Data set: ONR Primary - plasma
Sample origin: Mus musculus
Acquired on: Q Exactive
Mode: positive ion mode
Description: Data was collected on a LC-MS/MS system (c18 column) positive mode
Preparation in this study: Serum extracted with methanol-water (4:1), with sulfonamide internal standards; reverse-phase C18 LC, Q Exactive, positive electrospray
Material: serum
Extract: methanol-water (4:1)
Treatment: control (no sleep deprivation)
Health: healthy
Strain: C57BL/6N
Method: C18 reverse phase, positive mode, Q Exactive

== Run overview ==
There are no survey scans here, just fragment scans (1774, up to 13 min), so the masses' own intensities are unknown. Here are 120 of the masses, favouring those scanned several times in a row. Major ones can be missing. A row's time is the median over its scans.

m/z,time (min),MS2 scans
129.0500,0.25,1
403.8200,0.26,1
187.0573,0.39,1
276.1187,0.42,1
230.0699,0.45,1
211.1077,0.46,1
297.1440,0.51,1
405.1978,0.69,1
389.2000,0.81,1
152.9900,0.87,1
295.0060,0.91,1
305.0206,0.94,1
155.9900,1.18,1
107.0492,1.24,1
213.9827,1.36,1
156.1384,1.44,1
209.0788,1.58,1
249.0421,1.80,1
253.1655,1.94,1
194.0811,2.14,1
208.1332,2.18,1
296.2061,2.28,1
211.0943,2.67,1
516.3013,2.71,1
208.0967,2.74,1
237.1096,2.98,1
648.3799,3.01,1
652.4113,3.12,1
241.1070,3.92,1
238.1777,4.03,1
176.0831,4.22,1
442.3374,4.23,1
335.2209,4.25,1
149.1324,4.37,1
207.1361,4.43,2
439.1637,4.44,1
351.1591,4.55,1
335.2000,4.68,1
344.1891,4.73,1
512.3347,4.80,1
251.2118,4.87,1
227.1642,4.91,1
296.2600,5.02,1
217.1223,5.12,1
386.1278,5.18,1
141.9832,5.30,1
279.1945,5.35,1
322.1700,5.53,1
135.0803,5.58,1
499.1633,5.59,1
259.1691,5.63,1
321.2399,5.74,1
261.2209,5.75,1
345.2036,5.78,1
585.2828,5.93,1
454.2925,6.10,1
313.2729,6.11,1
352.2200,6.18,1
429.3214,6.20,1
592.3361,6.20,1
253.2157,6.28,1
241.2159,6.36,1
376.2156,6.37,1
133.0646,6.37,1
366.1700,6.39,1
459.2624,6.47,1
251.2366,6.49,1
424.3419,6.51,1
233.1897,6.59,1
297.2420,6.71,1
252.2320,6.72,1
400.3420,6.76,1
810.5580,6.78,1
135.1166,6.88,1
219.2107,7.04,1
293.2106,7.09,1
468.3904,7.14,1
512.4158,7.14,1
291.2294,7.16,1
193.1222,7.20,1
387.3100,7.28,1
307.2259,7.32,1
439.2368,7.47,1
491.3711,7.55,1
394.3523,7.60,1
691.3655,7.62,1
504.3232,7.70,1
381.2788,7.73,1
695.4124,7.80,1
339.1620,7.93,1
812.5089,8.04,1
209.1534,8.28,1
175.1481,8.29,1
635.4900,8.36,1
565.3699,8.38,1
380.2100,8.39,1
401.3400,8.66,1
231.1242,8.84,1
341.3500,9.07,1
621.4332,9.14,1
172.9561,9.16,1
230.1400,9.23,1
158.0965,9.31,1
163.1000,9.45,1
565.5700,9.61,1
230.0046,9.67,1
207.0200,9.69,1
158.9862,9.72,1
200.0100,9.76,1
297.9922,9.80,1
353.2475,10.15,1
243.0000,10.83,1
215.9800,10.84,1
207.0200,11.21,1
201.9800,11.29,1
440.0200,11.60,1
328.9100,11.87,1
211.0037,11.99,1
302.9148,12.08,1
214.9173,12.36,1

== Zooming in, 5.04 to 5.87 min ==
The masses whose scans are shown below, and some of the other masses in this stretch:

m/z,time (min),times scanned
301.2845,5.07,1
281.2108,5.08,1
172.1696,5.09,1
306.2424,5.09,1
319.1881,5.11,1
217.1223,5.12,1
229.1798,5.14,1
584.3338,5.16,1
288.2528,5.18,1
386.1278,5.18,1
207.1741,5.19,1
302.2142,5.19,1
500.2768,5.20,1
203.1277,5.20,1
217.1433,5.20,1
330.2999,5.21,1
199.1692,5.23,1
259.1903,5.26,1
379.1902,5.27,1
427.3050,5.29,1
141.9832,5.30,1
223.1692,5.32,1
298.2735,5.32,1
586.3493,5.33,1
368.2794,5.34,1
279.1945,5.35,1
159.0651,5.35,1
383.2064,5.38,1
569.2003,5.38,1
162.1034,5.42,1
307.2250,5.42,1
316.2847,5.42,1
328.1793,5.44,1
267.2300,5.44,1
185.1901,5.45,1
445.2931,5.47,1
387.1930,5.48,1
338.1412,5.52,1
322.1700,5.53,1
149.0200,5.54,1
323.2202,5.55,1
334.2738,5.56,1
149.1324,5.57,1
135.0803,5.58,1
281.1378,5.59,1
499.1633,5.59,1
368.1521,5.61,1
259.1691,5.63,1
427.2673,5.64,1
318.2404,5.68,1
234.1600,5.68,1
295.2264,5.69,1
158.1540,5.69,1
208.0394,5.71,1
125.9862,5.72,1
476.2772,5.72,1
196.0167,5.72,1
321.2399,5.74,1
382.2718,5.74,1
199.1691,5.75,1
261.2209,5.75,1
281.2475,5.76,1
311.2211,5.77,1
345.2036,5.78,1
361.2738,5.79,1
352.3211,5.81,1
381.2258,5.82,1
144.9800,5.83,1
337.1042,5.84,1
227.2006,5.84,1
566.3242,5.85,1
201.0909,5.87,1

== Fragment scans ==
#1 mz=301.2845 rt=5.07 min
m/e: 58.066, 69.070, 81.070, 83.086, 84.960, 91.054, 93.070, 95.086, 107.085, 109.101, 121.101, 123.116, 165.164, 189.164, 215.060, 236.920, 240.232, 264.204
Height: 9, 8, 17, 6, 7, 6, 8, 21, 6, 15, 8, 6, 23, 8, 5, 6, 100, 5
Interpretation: Ion C17H37N2O2+, likely [M+H]+ of C17H36N2O2; structure open. Estimated probability 0.82.
Peak formulas, by exact mass:
- 58.066 C3H8N+
- 69.070 C5H9+
- 81.070 C6H9+
- 83.086 C6H11+
- 91.054 C7H7+
- 93.070 C7H9+
- 95.086 C7H11+
- 107.085 C8H11+
- 109.101 C8H13+
- 121.101 C9H13+
- 123.116 C9H15+
- 165.164 C12H21+
- 240.232 C15H30NO+ (C2H7NO lost)

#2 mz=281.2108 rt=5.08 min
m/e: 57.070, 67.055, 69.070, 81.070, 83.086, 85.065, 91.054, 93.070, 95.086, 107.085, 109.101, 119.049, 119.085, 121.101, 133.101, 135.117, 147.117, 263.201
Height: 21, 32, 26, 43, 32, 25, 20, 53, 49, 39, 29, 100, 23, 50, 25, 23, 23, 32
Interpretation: Level 3: related to FA 18:3;O, with -CH2 (-14.0157 Da). 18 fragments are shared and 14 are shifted. So [M+H]+ of C17H28O3. The formula is firmer than the structure.
Peak formulas, by exact mass:
- 57.070 C4H9+
- 67.055 C5H7+
- 69.070 C5H9+
- 81.070 C6H9+
- 83.086 C6H11+
- 85.065 C5H9O+
- 91.054 C7H7+
- 93.070 C7H9+
- 95.086 C7H11+
- 107.085 C8H11+
- 109.101 C8H13+
- 119.085 C9H11+
- 121.101 C9H13+
- 133.101 C10H13+
- 135.117 C10H15+
- 147.117 C11H15+
- 263.201 C17H27O2+ (H2O lost)

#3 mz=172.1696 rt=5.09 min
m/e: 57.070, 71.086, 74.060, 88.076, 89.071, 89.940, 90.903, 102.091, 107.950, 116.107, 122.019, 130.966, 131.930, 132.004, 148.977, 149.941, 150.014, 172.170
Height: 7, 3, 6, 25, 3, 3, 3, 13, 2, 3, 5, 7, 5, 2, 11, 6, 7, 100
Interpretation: Ion C10H22NO+, likely [M+H]+ of C10H21NO; structure open. Estimated probability 0.99.
Ranked candidates for C10H21NO [M+H]+:
- Decanamide, CCCCCCCCCC(N)=O: 0.48
- something else: 0.52
Peak formulas, by exact mass:
- 57.070 C4H9+
- 71.086 C5H11+
- 74.060 C3H8NO+ (C7H14 lost)
- 88.076 C4H10NO+ (C6H12 lost)
- 102.091 C5H12NO+ (C5H10 lost)
- 116.107 C6H14NO+ (C4H8 lost)
- 172.170 C10H22NO+ (precursor)

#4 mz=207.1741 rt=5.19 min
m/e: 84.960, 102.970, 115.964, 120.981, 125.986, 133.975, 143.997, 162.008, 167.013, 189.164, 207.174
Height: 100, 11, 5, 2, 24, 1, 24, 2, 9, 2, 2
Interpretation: The ion is C14H23O+. This ion alone may not settle the call. Some main peaks are unassigned, so the spectrum may be mixed.

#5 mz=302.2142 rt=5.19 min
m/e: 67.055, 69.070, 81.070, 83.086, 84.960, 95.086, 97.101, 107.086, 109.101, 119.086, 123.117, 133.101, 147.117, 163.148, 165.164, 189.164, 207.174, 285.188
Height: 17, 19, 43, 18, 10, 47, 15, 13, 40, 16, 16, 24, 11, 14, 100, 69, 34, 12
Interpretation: Best ion formula, uncertain: C16H32NO2S+. Estimated probability 0.81.
Peak formulas, by exact mass:
- 67.055 C5H7+
- 69.070 C5H9+
- 81.070 C6H9+
- 83.086 C6H11+
- 95.086 C7H11+
- 97.101 C7H13+
- 107.086 C8H11+
- 109.101 C8H13+
- 119.086 C9H11+
- 123.117 C9H15+
- 133.101 C10H13+
- 147.117 C11H15+
- 163.148 C12H19+
- 165.164 C12H21+
- 189.164 C14H21+
- 207.174 C14H23O+
- 285.188 C16H29O2S+ (NH3 lost)

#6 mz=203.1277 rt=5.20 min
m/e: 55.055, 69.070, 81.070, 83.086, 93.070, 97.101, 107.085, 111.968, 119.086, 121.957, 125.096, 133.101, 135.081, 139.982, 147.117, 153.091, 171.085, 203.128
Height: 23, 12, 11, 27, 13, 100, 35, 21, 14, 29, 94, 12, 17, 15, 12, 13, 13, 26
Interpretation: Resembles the [M+H]+ spectrum of Azelaic acid (O=C(O)CCCCCCCC(=O)O, m/z 189.1121); the precursor differs by +CH2. (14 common, 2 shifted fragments) Ion C10H19O4+, neutral C10H18O4. The link is tentative.
Peak formulas, by exact mass:
- 55.055 C4H7+
- 69.070 C5H9+
- 81.070 C6H9+
- 83.086 C6H11+
- 93.070 C7H9+
- 97.101 C7H13+
- 107.085 C8H11+
- 125.096 C8H13O+ (C2H6O3 lost)
- 135.081 C9H11O+
- 153.091 C9H13O2+
- 203.128 C10H19O4+ (precursor)

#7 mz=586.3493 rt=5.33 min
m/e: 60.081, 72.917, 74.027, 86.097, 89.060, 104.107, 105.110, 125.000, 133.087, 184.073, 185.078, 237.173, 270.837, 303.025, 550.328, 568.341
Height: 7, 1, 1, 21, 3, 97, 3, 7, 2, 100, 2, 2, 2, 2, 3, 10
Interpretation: Lipid PC 22:4 (C30H52NO8P, [M+H]+); chains and positions are not fixed. Estimated probability 0.96.
Peak formulas, by exact mass:
- 60.081 C3H10N+
- 86.097 C5H12N+
- 104.107 C5H14NO+
- 125.000 C2H6O4P+
- 184.073 C5H15NO4P+
- 568.341 C30H51NO7P+ (H2O lost)

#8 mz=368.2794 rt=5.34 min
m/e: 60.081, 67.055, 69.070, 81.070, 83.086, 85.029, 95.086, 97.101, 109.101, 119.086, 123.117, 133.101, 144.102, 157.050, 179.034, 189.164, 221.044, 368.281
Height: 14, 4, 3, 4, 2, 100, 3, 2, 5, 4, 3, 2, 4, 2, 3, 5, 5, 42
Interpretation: The ion is C21H38NO4+. Estimated probability 1.00. Class: Fatty Acyls.
Peak formulas, by exact mass:
- 60.081 C3H10N+
- 81.070 C6H9+
- 85.029 C4H5O2+
- 109.101 C8H13+
- 189.164 C14H21+
- 368.281 C21H38NO4+ (precursor)

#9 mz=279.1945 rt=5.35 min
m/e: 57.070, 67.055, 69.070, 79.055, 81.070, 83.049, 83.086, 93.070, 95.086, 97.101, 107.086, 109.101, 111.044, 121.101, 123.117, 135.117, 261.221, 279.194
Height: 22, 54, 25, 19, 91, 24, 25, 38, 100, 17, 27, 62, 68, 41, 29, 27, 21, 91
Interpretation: The ion is C17H27O3+. Estimated probability 0.99.
Peak formulas, by exact mass:
- 57.070 C4H9+
- 67.055 C5H7+
- 69.070 C5H9+
- 79.055 C6H7+
- 81.070 C6H9+
- 83.049 C5H7O+
- 83.086 C6H11+
- 93.070 C7H9+
- 95.086 C7H11+
- 97.101 C7H13+
- 107.086 C8H11+
- 109.101 C8H13+
- 111.044 C6H7O2+
- 121.101 C9H13+
- 123.117 C9H15+
- 135.117 C10H15+
- 279.194 C17H27O3+ (precursor)

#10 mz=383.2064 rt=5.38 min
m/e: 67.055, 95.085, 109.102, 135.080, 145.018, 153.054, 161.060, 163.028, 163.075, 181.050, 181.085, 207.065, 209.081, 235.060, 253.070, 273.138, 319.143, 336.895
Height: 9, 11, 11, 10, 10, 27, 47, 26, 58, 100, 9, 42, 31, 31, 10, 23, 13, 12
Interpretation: Fragments with one fitting formula: 135.080 C9H11O+, 109.102 C8H13+, 95.085 C7H11+, 67.055 C5H7+.

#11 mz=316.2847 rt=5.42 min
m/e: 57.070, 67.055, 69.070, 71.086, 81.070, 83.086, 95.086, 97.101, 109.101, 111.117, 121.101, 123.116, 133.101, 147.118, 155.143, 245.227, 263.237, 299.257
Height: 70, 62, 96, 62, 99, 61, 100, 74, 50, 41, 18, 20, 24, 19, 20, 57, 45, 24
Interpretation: The ion is C18H38NO3+. Estimated probability 1.00.
Peak formulas, by exact mass:
- 57.070 C4H9+
- 67.055 C5H7+
- 69.070 C5H9+
- 71.086 C5H11+
- 81.070 C6H9+
- 83.086 C6H11+
- 95.086 C7H11+
- 97.101 C7H13+
- 109.101 C8H13+
- 111.117 C8H15+
- 121.101 C9H13+
- 123.116 C9H15+
- 133.101 C10H13+
- 147.118 C11H15+
- 155.143 C10H19O+
- 245.227 C18H29+
- 263.237 C18H31O+ (2 H2O + NH3 lost)
- 299.257 C18H35O3+ (NH3 lost)

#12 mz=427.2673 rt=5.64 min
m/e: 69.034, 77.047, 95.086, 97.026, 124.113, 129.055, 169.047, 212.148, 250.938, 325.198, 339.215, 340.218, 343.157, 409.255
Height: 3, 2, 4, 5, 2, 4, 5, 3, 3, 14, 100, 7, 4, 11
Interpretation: Candidate ion formulas, none certain: C21H40NaO7+ 0.46.

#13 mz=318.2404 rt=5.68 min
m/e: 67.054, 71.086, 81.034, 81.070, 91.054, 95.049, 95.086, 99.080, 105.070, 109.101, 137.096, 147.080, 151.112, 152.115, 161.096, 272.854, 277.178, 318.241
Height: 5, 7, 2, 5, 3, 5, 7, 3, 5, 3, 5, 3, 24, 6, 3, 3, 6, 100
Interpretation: Fragments with one fitting formula: 151.112 C10H15O+, 137.096 C9H13O+, 109.101 C8H13+, 105.070 C8H9+, 95.086 C7H11+, 95.049 C6H7O+, 91.054 C7H7+, 81.070 C6H9+, 81.034 C5H5O+, 71.086 C5H11+, 67.054 C5H7+.

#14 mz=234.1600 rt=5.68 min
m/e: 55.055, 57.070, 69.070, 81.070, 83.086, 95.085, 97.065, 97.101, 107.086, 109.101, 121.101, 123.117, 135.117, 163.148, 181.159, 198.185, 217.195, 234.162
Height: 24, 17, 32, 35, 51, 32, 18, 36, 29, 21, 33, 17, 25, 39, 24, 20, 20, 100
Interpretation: Candidate ion formulas, none certain: C13H20N3O+ 0.51. Top candidate: [M+H]+ of C13H19N3O. If C13H20N3O+: fragment formulas: 163.148 C12H19+, 135.117 C10H15+, 123.117 C9H15+, 121.101 C9H13+, 109.101 C8H13+, 107.086 C8H11+, 97.101 C7H13+, 97.065 C6H9O+, 95.085 C7H11+, 83.086 C6H11+, 81.070 C6H9+, 69.070 C5H9+, 57.070 C4H9+, 55.055 C4H7+.

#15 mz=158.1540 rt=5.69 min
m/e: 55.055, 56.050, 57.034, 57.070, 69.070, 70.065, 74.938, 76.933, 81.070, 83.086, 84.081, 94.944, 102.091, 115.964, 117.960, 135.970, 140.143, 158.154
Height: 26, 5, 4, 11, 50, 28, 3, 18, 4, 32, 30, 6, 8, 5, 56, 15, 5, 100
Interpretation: Ion C9H20NO+, likely [M+H]+ of C9H19NO; structure open. Estimated probability 0.77.
Peak formulas, by exact mass:
- 55.055 C4H7+
- 56.050 C3H6N+
- 57.034 C3H5O+
- 57.070 C4H9+
- 69.070 C5H9+ (C4H11NO lost)
- 70.065 C4H8N+ (C5H12O lost)
- 81.070 C6H9+
- 83.086 C6H11+ (C3H9NO lost)
- 84.081 C5H10N+ (C4H10O lost)
- 102.091 C5H12NO+ (C4H8 lost)
- 140.143 C9H18N+ (H2O lost)
- 158.154 C9H20NO+ (precursor)

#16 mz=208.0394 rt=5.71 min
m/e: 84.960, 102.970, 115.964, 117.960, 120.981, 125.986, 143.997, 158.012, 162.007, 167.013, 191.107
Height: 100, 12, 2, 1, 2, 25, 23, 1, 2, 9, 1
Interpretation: Likely calcium adduct ion: CaC7H10N3O2+. Estimated probability 0.80.

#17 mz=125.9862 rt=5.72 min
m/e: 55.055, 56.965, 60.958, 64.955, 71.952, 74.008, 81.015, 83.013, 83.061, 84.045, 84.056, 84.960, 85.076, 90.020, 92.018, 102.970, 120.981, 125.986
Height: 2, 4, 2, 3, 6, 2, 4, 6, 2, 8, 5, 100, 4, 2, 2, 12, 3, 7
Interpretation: Likely calcium adduct ion: CaC3H4NO2+. Estimated probability 0.65.

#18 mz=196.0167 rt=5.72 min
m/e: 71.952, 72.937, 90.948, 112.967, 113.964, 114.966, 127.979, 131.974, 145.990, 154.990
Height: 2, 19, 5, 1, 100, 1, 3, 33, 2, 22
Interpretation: Likely inorganic or metal-containing ion. Estimated probability 0.80.

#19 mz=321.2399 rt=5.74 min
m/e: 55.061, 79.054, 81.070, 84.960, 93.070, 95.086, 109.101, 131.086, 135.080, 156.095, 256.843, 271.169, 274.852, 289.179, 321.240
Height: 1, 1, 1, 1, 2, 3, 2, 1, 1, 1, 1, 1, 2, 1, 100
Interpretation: Best ion formula, uncertain: C18H34NaO3+. This scan alone may not settle the call. Estimated probability 0.83.
Ranked candidates for C18H34O3 [M+Na]+:
- FA 18:1+1O, CCCCCCCCC1OC1CCCCCCCC(=O)O: 0.38
- 12-Oxooctadecanoic acid, CCCCCCC(=O)CCCCCCCCCCC(=O)O: 0.05
- 10-Oxooctadecanoic acid, CCCCCCCCC(=O)CCCCCCCCC(=O)O: 0.03
- something else: 0.54
Peak formulas, by exact mass:
- 79.054 C6H7+
- 81.070 C6H9+
- 93.070 C7H9+
- 95.086 C7H11+
- 109.101 C8H13+
- 131.086 C10H11+
- 135.080 C9H11O+
- 321.240 C18H34NaO3+ (precursor)

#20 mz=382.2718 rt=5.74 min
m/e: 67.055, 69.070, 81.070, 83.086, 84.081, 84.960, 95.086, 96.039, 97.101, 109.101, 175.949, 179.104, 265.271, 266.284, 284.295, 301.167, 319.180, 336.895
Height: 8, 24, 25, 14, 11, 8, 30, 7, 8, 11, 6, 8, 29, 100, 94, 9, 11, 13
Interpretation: Likely the lipid SPBP 18:0;O2 (C18H40NO5P, [M+H]+). Estimated probability 0.76.
Peak formulas, by exact mass:
- 67.055 C5H7+
- 69.070 C5H9+
- 81.070 C6H9+
- 83.086 C6H11+
- 84.081 C5H10N+
- 95.086 C7H11+
- 97.101 C7H13+
- 109.101 C8H13+
- 284.295 C18H38NO+ (H3PO4 lost)

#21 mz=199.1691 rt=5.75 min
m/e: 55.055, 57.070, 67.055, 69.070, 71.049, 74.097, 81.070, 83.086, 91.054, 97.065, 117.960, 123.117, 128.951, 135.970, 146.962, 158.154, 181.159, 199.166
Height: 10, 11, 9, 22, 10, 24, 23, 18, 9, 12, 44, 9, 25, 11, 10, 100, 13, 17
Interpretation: Ion C12H23O2+, likely [M+H]+ of C12H22O2; structure open. Some main peaks are unassigned, so the spectrum may be mixed.

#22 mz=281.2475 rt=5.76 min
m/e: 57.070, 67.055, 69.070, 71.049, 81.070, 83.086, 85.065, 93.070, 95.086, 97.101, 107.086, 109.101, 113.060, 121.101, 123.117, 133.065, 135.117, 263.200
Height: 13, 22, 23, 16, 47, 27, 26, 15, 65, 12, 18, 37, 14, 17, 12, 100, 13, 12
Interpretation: The ion is C18H33O2+. Estimated probability 1.00.
Peak formulas, by exact mass:
- 57.070 C4H9+
- 67.055 C5H7+
- 69.070 C5H9+
- 71.049 C4H7O+
- 81.070 C6H9+
- 83.086 C6H11+
- 85.065 C5H9O+
- 93.070 C7H9+
- 95.086 C7H11+
- 97.101 C7H13+
- 107.086 C8H11+
- 109.101 C8H13+
- 113.060 C6H9O2+
- 121.101 C9H13+
- 123.117 C9H15+
- 135.117 C10H15+

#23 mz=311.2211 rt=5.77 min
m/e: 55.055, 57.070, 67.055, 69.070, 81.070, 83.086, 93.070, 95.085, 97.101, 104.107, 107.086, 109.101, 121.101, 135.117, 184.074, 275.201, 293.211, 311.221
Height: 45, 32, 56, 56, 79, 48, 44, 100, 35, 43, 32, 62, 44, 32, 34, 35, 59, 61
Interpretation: Precursor loses H2O to 293.211, 2 H2O to 275.201. Fragments with one fitting formula: 135.117 C10H15+, 121.101 C9H13+, 109.101 C8H13+, 107.086 C8H11+, 104.107 C5H14NO+, 97.101 C7H13+, 95.085 C7H11+, 93.070 C7H9+, 83.086 C6H11+, 81.070 C6H9+, 69.070 C5H9+, 67.055 C5H7+, 57.070 C4H9+, 55.055 C4H7+.

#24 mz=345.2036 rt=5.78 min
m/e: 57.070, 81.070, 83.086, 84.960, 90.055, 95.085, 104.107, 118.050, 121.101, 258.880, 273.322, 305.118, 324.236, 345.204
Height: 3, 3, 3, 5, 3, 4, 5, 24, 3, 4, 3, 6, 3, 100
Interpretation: Best ion formula, uncertain: C19H30NaO4+. This ion alone may not settle the call.

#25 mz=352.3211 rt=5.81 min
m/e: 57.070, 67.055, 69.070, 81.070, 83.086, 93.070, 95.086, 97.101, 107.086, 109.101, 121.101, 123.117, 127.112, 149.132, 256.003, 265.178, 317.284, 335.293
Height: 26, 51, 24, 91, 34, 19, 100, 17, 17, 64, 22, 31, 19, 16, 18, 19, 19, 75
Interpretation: Ion C22H42NO2+, likely [M+NH4]+ of C22H38O2; structure open. Estimated probability 0.90. Class: Fatty Acyls.
Peak formulas, by exact mass:
- 57.070 C4H9+
- 67.055 C5H7+
- 69.070 C5H9+
- 81.070 C6H9+
- 83.086 C6H11+
- 93.070 C7H9+
- 95.086 C7H11+
- 97.101 C7H13+
- 107.086 C8H11+
- 109.101 C8H13+
- 121.101 C9H13+
- 123.117 C9H15+
- 127.112 C8H15O+
- 149.132 C11H17+
- 317.284 C22H37O+ (H2O + NH3 lost)
- 335.293 C22H39O2+ (NH3 lost)

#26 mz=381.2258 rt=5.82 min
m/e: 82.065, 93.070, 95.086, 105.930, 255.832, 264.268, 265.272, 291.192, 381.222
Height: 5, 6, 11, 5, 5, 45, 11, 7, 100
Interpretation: Fragments with one fitting formula: 95.086 C7H11+, 93.070 C7H9+, 82.065 C5H8N+.

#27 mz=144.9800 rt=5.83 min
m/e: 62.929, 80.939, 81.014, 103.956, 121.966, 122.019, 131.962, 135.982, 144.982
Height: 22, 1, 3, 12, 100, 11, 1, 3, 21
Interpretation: Likely inorganic or metal-containing ion. This scan alone may not settle the call. Estimated probability 0.78.

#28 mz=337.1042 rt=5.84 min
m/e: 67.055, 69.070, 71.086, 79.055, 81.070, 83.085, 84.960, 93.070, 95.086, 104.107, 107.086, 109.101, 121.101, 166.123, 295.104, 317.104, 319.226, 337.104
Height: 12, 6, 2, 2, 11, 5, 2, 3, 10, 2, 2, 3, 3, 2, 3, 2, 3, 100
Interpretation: Best ion formula, uncertain: C18H18NaO5+. Estimated probability 0.77.
Peak formulas, by exact mass:
- 67.055 C5H7+
- 69.070 C5H9+
- 71.086 C5H11+
- 79.055 C6H7+
- 81.070 C6H9+
- 83.085 C6H11+
- 93.070 C7H9+
- 95.086 C7H11+
- 107.086 C8H11+
- 109.101 C8H13+
- 121.101 C9H13+
- 337.104 C18H18NaO5+ (precursor)

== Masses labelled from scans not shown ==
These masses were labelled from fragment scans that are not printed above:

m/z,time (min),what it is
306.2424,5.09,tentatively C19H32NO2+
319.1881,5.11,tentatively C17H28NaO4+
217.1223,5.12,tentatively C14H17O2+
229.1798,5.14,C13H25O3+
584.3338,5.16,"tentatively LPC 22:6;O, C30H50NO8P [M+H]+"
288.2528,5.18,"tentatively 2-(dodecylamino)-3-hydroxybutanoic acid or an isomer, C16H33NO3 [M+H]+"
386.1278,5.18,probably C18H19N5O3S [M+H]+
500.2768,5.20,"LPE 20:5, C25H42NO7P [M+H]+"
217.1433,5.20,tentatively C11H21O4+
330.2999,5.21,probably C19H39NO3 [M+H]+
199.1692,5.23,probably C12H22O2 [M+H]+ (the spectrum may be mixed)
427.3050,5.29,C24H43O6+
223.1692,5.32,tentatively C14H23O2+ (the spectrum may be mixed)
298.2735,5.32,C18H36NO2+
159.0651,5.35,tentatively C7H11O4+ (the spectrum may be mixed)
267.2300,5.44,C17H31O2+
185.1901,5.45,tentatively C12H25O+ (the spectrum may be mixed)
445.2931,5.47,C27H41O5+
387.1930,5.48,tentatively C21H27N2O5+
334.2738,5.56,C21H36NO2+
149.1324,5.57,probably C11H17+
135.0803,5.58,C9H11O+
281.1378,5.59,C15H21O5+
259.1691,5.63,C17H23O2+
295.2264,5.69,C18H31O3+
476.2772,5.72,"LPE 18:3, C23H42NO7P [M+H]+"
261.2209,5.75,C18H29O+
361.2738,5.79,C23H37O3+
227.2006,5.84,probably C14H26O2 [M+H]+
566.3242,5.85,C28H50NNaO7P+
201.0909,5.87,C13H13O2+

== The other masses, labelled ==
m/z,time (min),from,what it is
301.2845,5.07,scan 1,probably C17H36N2O2 [M+H]+
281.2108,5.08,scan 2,probably C17H28O3 [M+H]+
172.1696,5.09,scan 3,probably C10H21NO [M+H]+
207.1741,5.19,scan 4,probably C14H23O+ (the spectrum may be mixed)
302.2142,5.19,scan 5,tentatively C16H32NO2S+
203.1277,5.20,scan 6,probably C10H18O4 [M+H]+
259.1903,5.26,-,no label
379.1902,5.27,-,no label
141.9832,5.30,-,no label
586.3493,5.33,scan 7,"PC 22:4, C30H52NO8P [M+H]+"
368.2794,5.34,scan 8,C21H38NO4+
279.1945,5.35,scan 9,C17H27O3+
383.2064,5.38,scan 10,no label
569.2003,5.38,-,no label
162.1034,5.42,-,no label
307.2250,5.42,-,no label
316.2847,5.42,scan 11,C18H38NO3+
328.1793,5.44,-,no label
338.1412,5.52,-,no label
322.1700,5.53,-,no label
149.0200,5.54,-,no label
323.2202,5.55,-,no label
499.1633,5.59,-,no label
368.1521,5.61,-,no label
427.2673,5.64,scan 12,no label
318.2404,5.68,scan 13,no label
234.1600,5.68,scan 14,no label
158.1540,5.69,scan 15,probably C9H19NO [M+H]+
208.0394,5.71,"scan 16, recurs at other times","probably a calcium adduct ion (perhaps background, or a peak's tail)"
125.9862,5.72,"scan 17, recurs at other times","probably a calcium adduct ion (perhaps background, or a peak's tail)"
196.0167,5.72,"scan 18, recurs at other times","probably an inorganic or metal-containing ion (perhaps background, or a peak's tail)"
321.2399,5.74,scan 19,tentatively C18H34NaO3+
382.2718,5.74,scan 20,"likely SPBP 18:0;O2, C18H40NO5P [M+H]+"
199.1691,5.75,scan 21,probably C12H22O2 [M+H]+ (the spectrum may be mixed)
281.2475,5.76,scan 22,C18H33O2+
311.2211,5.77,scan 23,no label
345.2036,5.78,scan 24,tentatively C19H30NaO4+
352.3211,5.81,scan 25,probably C22H38O2 [M+NH4]+
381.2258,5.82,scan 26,no label
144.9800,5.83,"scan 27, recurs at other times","probably an inorganic or metal-containing ion (perhaps background, or a peak's tail)"
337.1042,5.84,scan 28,tentatively C18H18NaO5+